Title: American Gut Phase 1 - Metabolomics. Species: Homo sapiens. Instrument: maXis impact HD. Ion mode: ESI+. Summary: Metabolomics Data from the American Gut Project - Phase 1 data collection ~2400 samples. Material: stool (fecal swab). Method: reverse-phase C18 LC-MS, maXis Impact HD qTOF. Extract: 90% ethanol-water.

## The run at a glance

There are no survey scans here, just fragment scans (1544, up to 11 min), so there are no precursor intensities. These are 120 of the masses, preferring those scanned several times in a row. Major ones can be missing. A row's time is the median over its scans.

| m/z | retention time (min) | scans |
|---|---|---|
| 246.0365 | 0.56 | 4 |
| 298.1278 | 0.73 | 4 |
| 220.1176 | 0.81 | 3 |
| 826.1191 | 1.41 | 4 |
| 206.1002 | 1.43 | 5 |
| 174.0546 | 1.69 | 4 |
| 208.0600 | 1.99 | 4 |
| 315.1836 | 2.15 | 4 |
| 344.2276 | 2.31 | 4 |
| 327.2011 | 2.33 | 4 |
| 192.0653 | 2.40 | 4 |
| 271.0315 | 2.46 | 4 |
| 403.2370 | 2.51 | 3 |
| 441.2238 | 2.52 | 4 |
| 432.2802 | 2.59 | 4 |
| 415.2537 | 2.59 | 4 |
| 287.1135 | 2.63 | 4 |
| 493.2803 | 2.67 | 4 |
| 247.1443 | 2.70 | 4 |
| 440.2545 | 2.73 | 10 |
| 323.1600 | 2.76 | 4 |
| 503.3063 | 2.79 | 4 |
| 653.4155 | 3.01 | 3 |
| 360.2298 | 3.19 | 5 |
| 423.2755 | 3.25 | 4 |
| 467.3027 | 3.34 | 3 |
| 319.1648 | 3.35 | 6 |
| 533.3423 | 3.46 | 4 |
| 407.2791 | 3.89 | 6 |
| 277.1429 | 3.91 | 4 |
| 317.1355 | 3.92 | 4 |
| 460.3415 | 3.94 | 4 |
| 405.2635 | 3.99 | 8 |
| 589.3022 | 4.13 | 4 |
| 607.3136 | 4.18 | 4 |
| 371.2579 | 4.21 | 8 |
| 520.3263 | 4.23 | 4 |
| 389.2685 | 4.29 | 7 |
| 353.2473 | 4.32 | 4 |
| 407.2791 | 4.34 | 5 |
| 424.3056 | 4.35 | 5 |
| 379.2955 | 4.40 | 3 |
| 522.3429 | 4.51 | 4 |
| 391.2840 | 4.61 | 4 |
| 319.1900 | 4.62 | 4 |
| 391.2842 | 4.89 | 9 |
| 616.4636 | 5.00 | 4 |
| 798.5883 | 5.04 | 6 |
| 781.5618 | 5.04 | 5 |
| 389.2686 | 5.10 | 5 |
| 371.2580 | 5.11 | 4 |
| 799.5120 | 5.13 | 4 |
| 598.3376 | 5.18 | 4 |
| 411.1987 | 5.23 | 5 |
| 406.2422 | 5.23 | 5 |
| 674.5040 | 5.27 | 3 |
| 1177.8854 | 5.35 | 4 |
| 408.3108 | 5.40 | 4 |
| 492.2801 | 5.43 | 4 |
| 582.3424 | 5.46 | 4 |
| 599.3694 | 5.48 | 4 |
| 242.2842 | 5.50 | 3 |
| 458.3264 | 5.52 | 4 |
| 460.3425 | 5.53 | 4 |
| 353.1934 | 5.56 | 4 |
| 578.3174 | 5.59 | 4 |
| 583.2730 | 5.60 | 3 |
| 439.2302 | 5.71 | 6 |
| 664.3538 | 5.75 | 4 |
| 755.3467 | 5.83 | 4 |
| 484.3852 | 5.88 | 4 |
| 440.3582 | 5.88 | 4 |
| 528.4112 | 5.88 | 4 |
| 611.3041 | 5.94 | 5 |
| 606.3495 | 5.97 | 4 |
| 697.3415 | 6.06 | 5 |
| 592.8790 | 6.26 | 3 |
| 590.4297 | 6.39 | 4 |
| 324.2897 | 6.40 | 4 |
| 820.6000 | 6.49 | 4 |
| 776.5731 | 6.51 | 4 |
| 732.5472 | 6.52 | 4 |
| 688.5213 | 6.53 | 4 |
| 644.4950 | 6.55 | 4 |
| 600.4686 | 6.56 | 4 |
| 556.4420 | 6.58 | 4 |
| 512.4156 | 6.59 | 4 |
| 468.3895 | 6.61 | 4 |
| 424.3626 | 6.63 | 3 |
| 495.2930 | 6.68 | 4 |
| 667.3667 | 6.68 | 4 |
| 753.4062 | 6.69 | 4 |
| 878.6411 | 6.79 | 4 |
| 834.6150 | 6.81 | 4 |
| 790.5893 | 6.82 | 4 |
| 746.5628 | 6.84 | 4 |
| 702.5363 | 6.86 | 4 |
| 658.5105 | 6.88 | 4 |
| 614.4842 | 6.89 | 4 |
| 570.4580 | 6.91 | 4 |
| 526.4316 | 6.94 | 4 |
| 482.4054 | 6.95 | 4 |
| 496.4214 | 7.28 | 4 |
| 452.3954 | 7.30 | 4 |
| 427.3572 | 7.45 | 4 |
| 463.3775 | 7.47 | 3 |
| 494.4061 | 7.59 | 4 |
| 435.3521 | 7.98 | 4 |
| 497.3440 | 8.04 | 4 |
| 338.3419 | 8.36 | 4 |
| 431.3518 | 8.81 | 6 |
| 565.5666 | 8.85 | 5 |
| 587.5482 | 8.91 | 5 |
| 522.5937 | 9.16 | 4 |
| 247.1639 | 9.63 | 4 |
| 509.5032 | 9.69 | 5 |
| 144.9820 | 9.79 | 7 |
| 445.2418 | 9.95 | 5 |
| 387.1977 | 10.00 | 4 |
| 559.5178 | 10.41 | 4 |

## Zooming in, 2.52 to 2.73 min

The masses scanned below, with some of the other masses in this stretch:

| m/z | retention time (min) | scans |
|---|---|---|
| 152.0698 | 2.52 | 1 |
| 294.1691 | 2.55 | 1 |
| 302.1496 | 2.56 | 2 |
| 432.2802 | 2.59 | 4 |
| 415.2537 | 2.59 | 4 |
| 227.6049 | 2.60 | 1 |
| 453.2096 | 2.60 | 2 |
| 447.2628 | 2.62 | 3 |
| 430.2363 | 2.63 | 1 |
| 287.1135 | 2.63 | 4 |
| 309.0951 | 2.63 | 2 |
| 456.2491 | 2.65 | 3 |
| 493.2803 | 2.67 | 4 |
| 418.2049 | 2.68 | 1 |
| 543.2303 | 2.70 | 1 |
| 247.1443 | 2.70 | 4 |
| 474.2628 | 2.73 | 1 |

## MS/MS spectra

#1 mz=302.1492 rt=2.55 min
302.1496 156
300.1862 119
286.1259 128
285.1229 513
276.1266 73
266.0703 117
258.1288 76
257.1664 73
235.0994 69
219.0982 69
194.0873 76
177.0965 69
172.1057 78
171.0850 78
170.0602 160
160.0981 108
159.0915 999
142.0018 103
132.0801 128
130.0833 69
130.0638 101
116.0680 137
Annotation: [M+H]+ of C16H19N3O3; probably trp-pro, NC(Cc1c[nH]c2ccccc12)C(=O)N1CCCC1C(=O)O or a near isomer. Confidence 0.75.
Peaks:
  132.0801: C9H10N+
  159.0915: C10H11N2+
  170.0602: C11H8NO+
  285.1229: C16H17N2O3+ loss of NH3
  302.1496: C16H20N3O3+ (precursor)
Ranked candidates for C16H19N3O3 [M+H]+:
  trp-pro, NC(Cc1c[nH]c2ccccc12)C(=O)N1CCCC1C(=O)O, p=0.43
  NC(Cc1cc2ccccc2[nH]1)C(=O)N1CCCC1C(=O)O, p=0.04
  none of these, p=0.53

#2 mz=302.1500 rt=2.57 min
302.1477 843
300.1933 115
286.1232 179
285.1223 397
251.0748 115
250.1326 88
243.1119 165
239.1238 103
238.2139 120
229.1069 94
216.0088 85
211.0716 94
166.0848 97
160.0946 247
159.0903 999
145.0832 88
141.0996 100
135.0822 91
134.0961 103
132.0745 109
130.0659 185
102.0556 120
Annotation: Small ions: 134.0961 C9H12N+, 130.0659 C9H8N+, 102.0556 C4H8NO2+. Possible markers: 130.0659 (indole methylene).

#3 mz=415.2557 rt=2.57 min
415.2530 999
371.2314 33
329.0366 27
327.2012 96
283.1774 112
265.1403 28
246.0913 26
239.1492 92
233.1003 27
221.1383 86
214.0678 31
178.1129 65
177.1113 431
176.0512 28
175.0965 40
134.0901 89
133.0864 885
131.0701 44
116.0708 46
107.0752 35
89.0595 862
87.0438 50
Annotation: Formula C18H38O10, ion [M+H]+. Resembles Nonaethylene glycol (C(CO)OCCOCCOCCOCCOCCOCCOCCOCCO) but not peak for peak; possibly an isomer.
Peaks:
  87.0438: C4H7O2+
  89.0595: C4H9O2+
  131.0701: C6H11O3+
  133.0864: C6H13O3+
  175.0965: C8H15O4+
  177.1113: C8H17O4+
  221.1383: C10H21O5+
  239.1492: C10H23O6+
  327.2012: C14H31O8+ loss of C4H8O2
  415.2530: C18H39O10+ (precursor)

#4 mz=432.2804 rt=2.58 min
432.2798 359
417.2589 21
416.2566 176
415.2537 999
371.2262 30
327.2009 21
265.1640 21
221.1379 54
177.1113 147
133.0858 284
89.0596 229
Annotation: Comes out with scan 3, and the two masses fit one molecule, C18H38O10, as [M+H]+ there and [M+NH4]+ here. [M+NH4]+ of C18H38O10, probably Nonaethylene glycol, OCCOCCOCCOCCOCCOCCOCCOCCOCCO. Confidence 0.87. Likely class: Organooxygen compounds.
Peaks:
  89.0596: C4H9O2+
  133.0858: C6H13O3+
  177.1113: C8H17O4+
  221.1379: C10H21O5+
  415.2537: C18H39O10+ loss of NH3
  432.2798: C18H42NO10+ (precursor)
Ranked candidates for C18H38O10 [M+NH4]+:
  Nonaethylene glycol, OCCOCCOCCOCCOCCOCCOCCOCCOCCO, p=0.87
  none of these, p=0.13

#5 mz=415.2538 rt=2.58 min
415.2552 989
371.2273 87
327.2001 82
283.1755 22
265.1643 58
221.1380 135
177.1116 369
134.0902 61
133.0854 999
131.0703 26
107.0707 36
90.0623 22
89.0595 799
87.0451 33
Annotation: Appears at about the same time as scan 4, and the two masses fit one molecule, C18H38O10, as [M+NH4]+ there and [M+H]+ here. Nonaethylene glycol, C18H38O10, [M+H]+, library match (level 2). SMILES OCCOCCOCCOCCOCCOCCOCCOCCOCCO.
Peaks:
  89.0595: C4H9O2+
  107.0707: C4H11O3+
  131.0703: C6H11O3+
  133.0854: C6H13O3+
  177.1116: C8H17O4+
  221.1380: C10H21O5+
  265.1643: C12H25O6+
  283.1755: C12H27O7+
  327.2001: C14H31O8+ loss of C4H8O2
  371.2273: C16H35O9+ loss of C2H4O
  415.2552: C18H39O10+ (precursor)

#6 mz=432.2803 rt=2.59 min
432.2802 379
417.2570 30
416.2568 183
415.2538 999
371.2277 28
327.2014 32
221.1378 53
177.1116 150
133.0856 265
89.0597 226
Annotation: Elutes with scan 3, and the two masses fit one molecule, C18H38O10, as [M+H]+ there and [M+NH4]+ here. [M+NH4]+ of C18H38O10, probably Nonaethylene glycol, OCCOCCOCCOCCOCCOCCOCCOCCOCCO. Confidence 0.87.
Peaks:
  89.0597: C4H9O2+
  133.0856: C6H13O3+
  177.1116: C8H17O4+
  221.1378: C10H21O5+
  415.2538: C18H39O10+ loss of NH3
  432.2802: C18H42NO10+ (precursor)
Ranked candidates for C18H38O10 [M+NH4]+:
  Nonaethylene glycol, OCCOCCOCCOCCOCCOCCOCCOCCOCCO, p=0.87
  none of these, p=0.13

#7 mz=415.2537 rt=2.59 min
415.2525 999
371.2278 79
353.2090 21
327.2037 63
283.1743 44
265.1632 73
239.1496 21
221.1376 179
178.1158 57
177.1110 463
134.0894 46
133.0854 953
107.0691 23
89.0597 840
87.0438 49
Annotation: Elutes with scan 4, and the two masses fit one molecule, C18H38O10, as [M+NH4]+ there and [M+H]+ here. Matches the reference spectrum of Nonaethylene glycol. Formula C18H38O10, ion [M+H]+, structure C(COCCO)OCCOCCOCCOCCOCCOCCOCCO.
Peaks:
  87.0438: C4H7O2+
  89.0597: C4H9O2+
  133.0854: C6H13O3+
  221.1376: C10H21O5+
  239.1496: C10H23O6+
  265.1632: C12H25O6+
  283.1743: C12H27O7+
  371.2278: C16H35O9+ loss of C2H4O
  415.2525: C18H39O10+ (precursor)

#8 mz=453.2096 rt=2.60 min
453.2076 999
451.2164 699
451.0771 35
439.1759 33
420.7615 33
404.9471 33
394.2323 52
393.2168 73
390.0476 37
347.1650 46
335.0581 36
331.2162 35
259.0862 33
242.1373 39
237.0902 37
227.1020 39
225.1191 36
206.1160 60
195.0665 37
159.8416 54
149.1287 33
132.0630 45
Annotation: Appears at about the same time as scan 4, and the two masses fit one molecule, C18H38O10, as [M+NH4]+ there and [M+K]+ here. So this ion is probably C18H38KO10+.

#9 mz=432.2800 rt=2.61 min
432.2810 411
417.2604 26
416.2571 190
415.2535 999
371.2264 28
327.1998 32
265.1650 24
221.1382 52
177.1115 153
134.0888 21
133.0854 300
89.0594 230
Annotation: Appears at about the same time as scan 3, and together they fit one molecule, C18H38O10, as [M+H]+ there and [M+NH4]+ here. [M+NH4]+ of C18H38O10, probably Nonaethylene glycol, OCCOCCOCCOCCOCCOCCOCCOCCOCCO. Confidence 0.87. Likely class: Organooxygen compounds.
Peaks:
  89.0594: C4H9O2+
  133.0854: C6H13O3+
  177.1115: C8H17O4+
  221.1382: C10H21O5+
  415.2535: C18H39O10+ loss of NH3
  432.2810: C18H42NO10+ (precursor)
Ranked candidates for C18H38O10 [M+NH4]+:
  Nonaethylene glycol, OCCOCCOCCOCCOCCOCCOCCOCCOCCO, p=0.87
  none of these, p=0.13

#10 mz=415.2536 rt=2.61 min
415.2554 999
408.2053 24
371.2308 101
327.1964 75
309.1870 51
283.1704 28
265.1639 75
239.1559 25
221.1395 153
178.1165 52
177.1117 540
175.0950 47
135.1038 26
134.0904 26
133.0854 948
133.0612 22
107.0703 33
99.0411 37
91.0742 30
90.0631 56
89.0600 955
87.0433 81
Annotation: Appears at about the same time as scan 4, and together they fit one molecule, C18H38O10, as [M+NH4]+ there and [M+H]+ here. Level 2: Nonaethylene glycol | C18H38O10 | [M+H]+ | OCCOCCOCCOCCOCCOCCOCCOCCOCCO.
Peaks:
  87.0433: C4H7O2+
  89.0600: C4H9O2+
  107.0703: C4H11O3+
  133.0854: C6H13O3+
  177.1117: C8H17O4+
  221.1395: C10H21O5+
  265.1639: C12H25O6+
  415.2554: C18H39O10+ (precursor)

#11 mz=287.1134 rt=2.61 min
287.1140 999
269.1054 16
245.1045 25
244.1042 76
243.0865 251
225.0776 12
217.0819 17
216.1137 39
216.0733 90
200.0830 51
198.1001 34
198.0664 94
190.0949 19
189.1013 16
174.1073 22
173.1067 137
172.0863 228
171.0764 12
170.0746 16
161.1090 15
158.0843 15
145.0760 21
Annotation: [M+H]+ of C14H14N4O3, probably 10-(2-hydroxyethyl)-7,8-dimethylbenzo[g]pteridine-2,4-dione, Cc1cc2nc3c(=O)[nH]c(=O)nc-3n(CCO)c2cc1C. Confidence 0.76.
Peaks:
  145.0760: C9H9N2+
  171.0764: C7H11N2O3+
  172.0863: C10H10N3+
  173.1067: C11H13N2+
  189.1013: C11H13N2O+ loss of C3H2N2O2
  198.0664: C11H8N3O+ loss of C3H7NO2
  216.1137: C12H14N3O+ loss of C2HNO2
  225.0776: C12H9N4O+ loss of C2H6O2
  243.0865: C12H11N4O2+ loss of C2H4O
  245.1045: C12H13N4O2+ loss of C2H2O
  287.1140: C14H15N4O3+ (precursor)
Ranked candidates for C14H14N4O3 [M+H]+:
  10-(2-hydroxyethyl)-7,8-dimethylbenzo[g]pteridine-2,4-dione, Cc1cc2nc3c(=O)[nH]c(=O)nc-3n(CCO)c2cc1C, p=0.76
  none of these, p=0.24

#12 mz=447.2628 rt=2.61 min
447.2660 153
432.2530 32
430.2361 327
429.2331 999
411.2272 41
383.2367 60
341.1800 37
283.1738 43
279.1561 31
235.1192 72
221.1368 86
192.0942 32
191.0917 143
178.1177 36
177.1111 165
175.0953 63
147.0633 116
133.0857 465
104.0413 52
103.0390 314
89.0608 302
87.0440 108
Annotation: Small ions: 103.0390 C4H7O3+, 87.0440 C4H7O2+.

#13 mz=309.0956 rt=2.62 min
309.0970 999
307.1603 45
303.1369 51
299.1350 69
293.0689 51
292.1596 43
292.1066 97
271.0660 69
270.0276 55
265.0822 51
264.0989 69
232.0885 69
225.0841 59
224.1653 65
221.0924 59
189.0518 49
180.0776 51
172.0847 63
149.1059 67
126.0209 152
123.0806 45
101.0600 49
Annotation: Comes out with scan 11, and the two masses fit one molecule, C14H14N4O3, as [M+H]+ there and [M+Na]+ here. The ion is then C14H14N4NaO3+.

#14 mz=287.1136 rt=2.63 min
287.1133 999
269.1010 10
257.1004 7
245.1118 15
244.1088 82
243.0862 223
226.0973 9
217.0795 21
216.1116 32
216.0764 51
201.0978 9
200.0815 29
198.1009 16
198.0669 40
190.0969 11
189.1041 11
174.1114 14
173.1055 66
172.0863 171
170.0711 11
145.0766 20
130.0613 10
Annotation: The ion is C14H15N4O3+. Confidence 1.00. Likely class: Pteridines and derivatives.
Peaks:
  130.0613: C4H8N3O2+
  145.0766: C9H9N2+
  170.0711: C10H8N3+
  172.0863: C10H10N3+
  190.0969: C10H12N3O+ loss of C4H3NO2
  198.0669: C11H8N3O+ loss of C3H7NO2
  200.0815: C11H10N3O+ loss of C3H5NO2
  216.0764: C11H10N3O2+ loss of C3H5NO
  244.1088: C13H14N3O2+ loss of HNCO
  287.1133: C14H15N4O3+ (precursor)

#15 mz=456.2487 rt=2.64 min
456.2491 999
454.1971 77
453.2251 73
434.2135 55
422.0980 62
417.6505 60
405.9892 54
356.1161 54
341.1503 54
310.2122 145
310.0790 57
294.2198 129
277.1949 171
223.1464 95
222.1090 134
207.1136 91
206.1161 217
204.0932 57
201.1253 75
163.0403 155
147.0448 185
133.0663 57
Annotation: Ion formula probably C25H34N3O5+. Confidence 0.83.
Peaks:
  147.0448: C9H7O2+
  201.1253: C12H15N3+•
  204.0932: C16H12+•
  207.1136: C11H15N2O2+
  222.1090: C7H16N3O5+
  277.1949: C21H25+
  294.2198: C18H30O3+•
  310.2122: C16H28N3O3+
  341.1503: C19H21N2O4+
  456.2491: C25H34N3O5+ (precursor)

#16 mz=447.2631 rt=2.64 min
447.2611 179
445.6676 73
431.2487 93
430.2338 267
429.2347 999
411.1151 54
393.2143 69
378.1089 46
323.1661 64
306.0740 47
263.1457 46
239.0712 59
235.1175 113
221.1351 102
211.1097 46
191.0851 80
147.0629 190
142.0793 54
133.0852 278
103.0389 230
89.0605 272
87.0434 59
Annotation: Small ions: 103.0389 C4H7O3+, 89.0605 C4H9O2+, 87.0434 C4H7O2+. Possible markers: 89.0605 (polyethylene glycol unit).

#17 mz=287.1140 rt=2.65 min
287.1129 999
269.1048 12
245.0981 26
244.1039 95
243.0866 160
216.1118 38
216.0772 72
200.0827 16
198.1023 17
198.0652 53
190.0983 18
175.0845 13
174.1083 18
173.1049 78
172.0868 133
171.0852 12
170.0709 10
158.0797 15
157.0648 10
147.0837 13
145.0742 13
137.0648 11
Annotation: [M+H]+ of C14H14N4O3, probably 10-(2-hydroxyethyl)-7,8-dimethylbenzo[g]pteridine-2,4-dione, Cc1cc2nc3c(=O)[nH]c(=O)nc-3n(CCO)c2cc1C. Confidence 0.75. Likely class: Pteridines and derivatives.
Peaks:
  157.0648: C11H9O+
  170.0709: C10H8N3+
  172.0868: C10H10N3+
  190.0983: C10H12N3O+ loss of C4H3NO2
  198.0652: C11H8N3O+ loss of C3H7NO2
  198.1023: C12H12N3+ loss of C2H3NO3
  200.0827: C11H10N3O+ loss of C3H5NO2
  216.0772: C11H10N3O2+ loss of C3H5NO
  243.0866: C12H11N4O2+ loss of C2H4O
  269.1048: C14H13N4O2+ loss of H2O
  287.1129: C14H15N4O3+ (precursor)
Ranked candidates for C14H14N4O3 [M+H]+:
  10-(2-hydroxyethyl)-7,8-dimethylbenzo[g]pteridine-2,4-dione, Cc1cc2nc3c(=O)[nH]c(=O)nc-3n(CCO)c2cc1C, p=0.75
  none of these, p=0.25

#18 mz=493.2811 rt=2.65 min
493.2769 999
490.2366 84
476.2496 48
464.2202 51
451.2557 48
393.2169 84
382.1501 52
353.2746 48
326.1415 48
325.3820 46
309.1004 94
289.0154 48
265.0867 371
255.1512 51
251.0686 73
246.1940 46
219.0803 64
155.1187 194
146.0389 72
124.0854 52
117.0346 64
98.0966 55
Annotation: Small ions: 155.1187 C8H15N2O+, 98.0966 C6H12N+.

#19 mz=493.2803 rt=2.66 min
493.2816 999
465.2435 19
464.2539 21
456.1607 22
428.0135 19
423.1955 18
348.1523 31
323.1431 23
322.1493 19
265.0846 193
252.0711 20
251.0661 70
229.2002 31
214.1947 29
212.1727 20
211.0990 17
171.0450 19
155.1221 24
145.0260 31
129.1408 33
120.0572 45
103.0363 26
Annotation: The ion is C28H37N4O4+. A better scan would help confirm this.

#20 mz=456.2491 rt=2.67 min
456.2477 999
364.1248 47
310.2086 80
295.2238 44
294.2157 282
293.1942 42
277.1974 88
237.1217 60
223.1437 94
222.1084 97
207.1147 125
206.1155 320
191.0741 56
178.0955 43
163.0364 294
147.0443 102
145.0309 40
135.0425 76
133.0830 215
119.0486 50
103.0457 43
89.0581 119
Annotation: C25H34N3O5+; most likely C25H33N3O5 as [M+H]+. No structure assigned.

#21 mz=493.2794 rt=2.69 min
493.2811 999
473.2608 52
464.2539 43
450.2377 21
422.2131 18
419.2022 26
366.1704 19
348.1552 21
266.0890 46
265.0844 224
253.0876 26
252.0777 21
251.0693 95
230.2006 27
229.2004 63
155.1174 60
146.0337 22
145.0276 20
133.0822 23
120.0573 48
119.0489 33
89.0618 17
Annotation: C28H37N4O4+; most likely C28H36N4O4 as [M+H]+. No structure assigned. Confidence 0.89.
Peaks:
  119.0489: C8H7O+
  120.0573: C8H8O+•
  145.0276: C9H5O2+
  155.1174: C8H15N2O+
  252.0777: C14H10N3O2+
  253.0876: C16H13O3+
  265.0844: C15H11N3O2+•
  366.1704: C22H24NO4+
  450.2377: C26H32N3O4+ loss of C2H5N
  464.2539: C27H34N3O4+ loss of CH3N
  493.2811: C28H37N4O4+ (precursor)
Ranked candidates for C28H36N4O4 [M+H]+:
  O=C1C2c3cc(ccc3OC2c2ccc(O)cc2)C2CC(O)=NCCCN1CCCCNCCCN2, p=0.27
  O=C1CC2NCCCNCCCCN(CCCN1)C(=O)C=Cc1ccc(O)c(c1)Oc1ccc2cc1, p=0.15
  O=C1CC2NCCCNCCCCN(CCCN1)C(=O)C1c3c(cccc32)OC1c1ccc(O)cc1, p=0.14
  none of these, p=0.44

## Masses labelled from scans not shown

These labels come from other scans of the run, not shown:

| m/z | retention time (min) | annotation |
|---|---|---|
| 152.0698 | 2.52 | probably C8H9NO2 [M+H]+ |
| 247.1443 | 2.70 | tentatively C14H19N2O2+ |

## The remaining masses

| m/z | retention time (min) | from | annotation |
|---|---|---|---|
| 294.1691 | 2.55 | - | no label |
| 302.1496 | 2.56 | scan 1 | likely trp-pro or an isomer, C16H19N3O3 [M+H]+ |
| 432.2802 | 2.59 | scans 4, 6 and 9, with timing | probably [M+NH4]+ of the molecule that gives 415.2537 (putatively Nonaethylene glycol), usually a lab contaminant |
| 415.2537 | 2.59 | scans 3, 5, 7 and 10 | putatively Nonaethylene glycol, C18H38O10 [M+H]+, usually a lab contaminant |
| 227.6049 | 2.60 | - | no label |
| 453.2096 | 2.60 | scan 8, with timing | probably [M+K]+ of the molecule that gives 415.2537 (putatively Nonaethylene glycol), usually a lab contaminant |
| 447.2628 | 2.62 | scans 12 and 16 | no label |
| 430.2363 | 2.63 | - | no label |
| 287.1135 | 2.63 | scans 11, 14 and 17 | likely 10-(2-hydroxyethyl)-7,8-dimethylbenzo[g]pteridine-2,4-dione, C14H14N4O3 [M+H]+ |
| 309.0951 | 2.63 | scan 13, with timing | probably [M+Na]+ of the molecule that gives 287.1135 (C14H14N4O3) |
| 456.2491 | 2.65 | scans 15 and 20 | probably C25H33N3O5 [M+H]+ |
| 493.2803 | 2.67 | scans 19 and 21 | probably C28H36N4O4 [M+H]+ |
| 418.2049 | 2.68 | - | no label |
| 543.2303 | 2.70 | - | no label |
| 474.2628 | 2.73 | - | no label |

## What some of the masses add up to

- At 2.59 min, 3 masses probably come from one molecule, putatively Nonaethylene glycol (C18H38O10), usually a lab contaminant: 415.2537 [M+H]+, 432.2802 [M+NH4]+ and 453.2096 [M+K]+.
- At 2.63 min, 2 masses probably come from one molecule, likely 10-(2-hydroxyethyl)-7,8-dimethylbenzo[g]pteridine-2,4-dione (C14H14N4O3): 287.1135 [M+H]+ and 309.0951 [M+Na]+.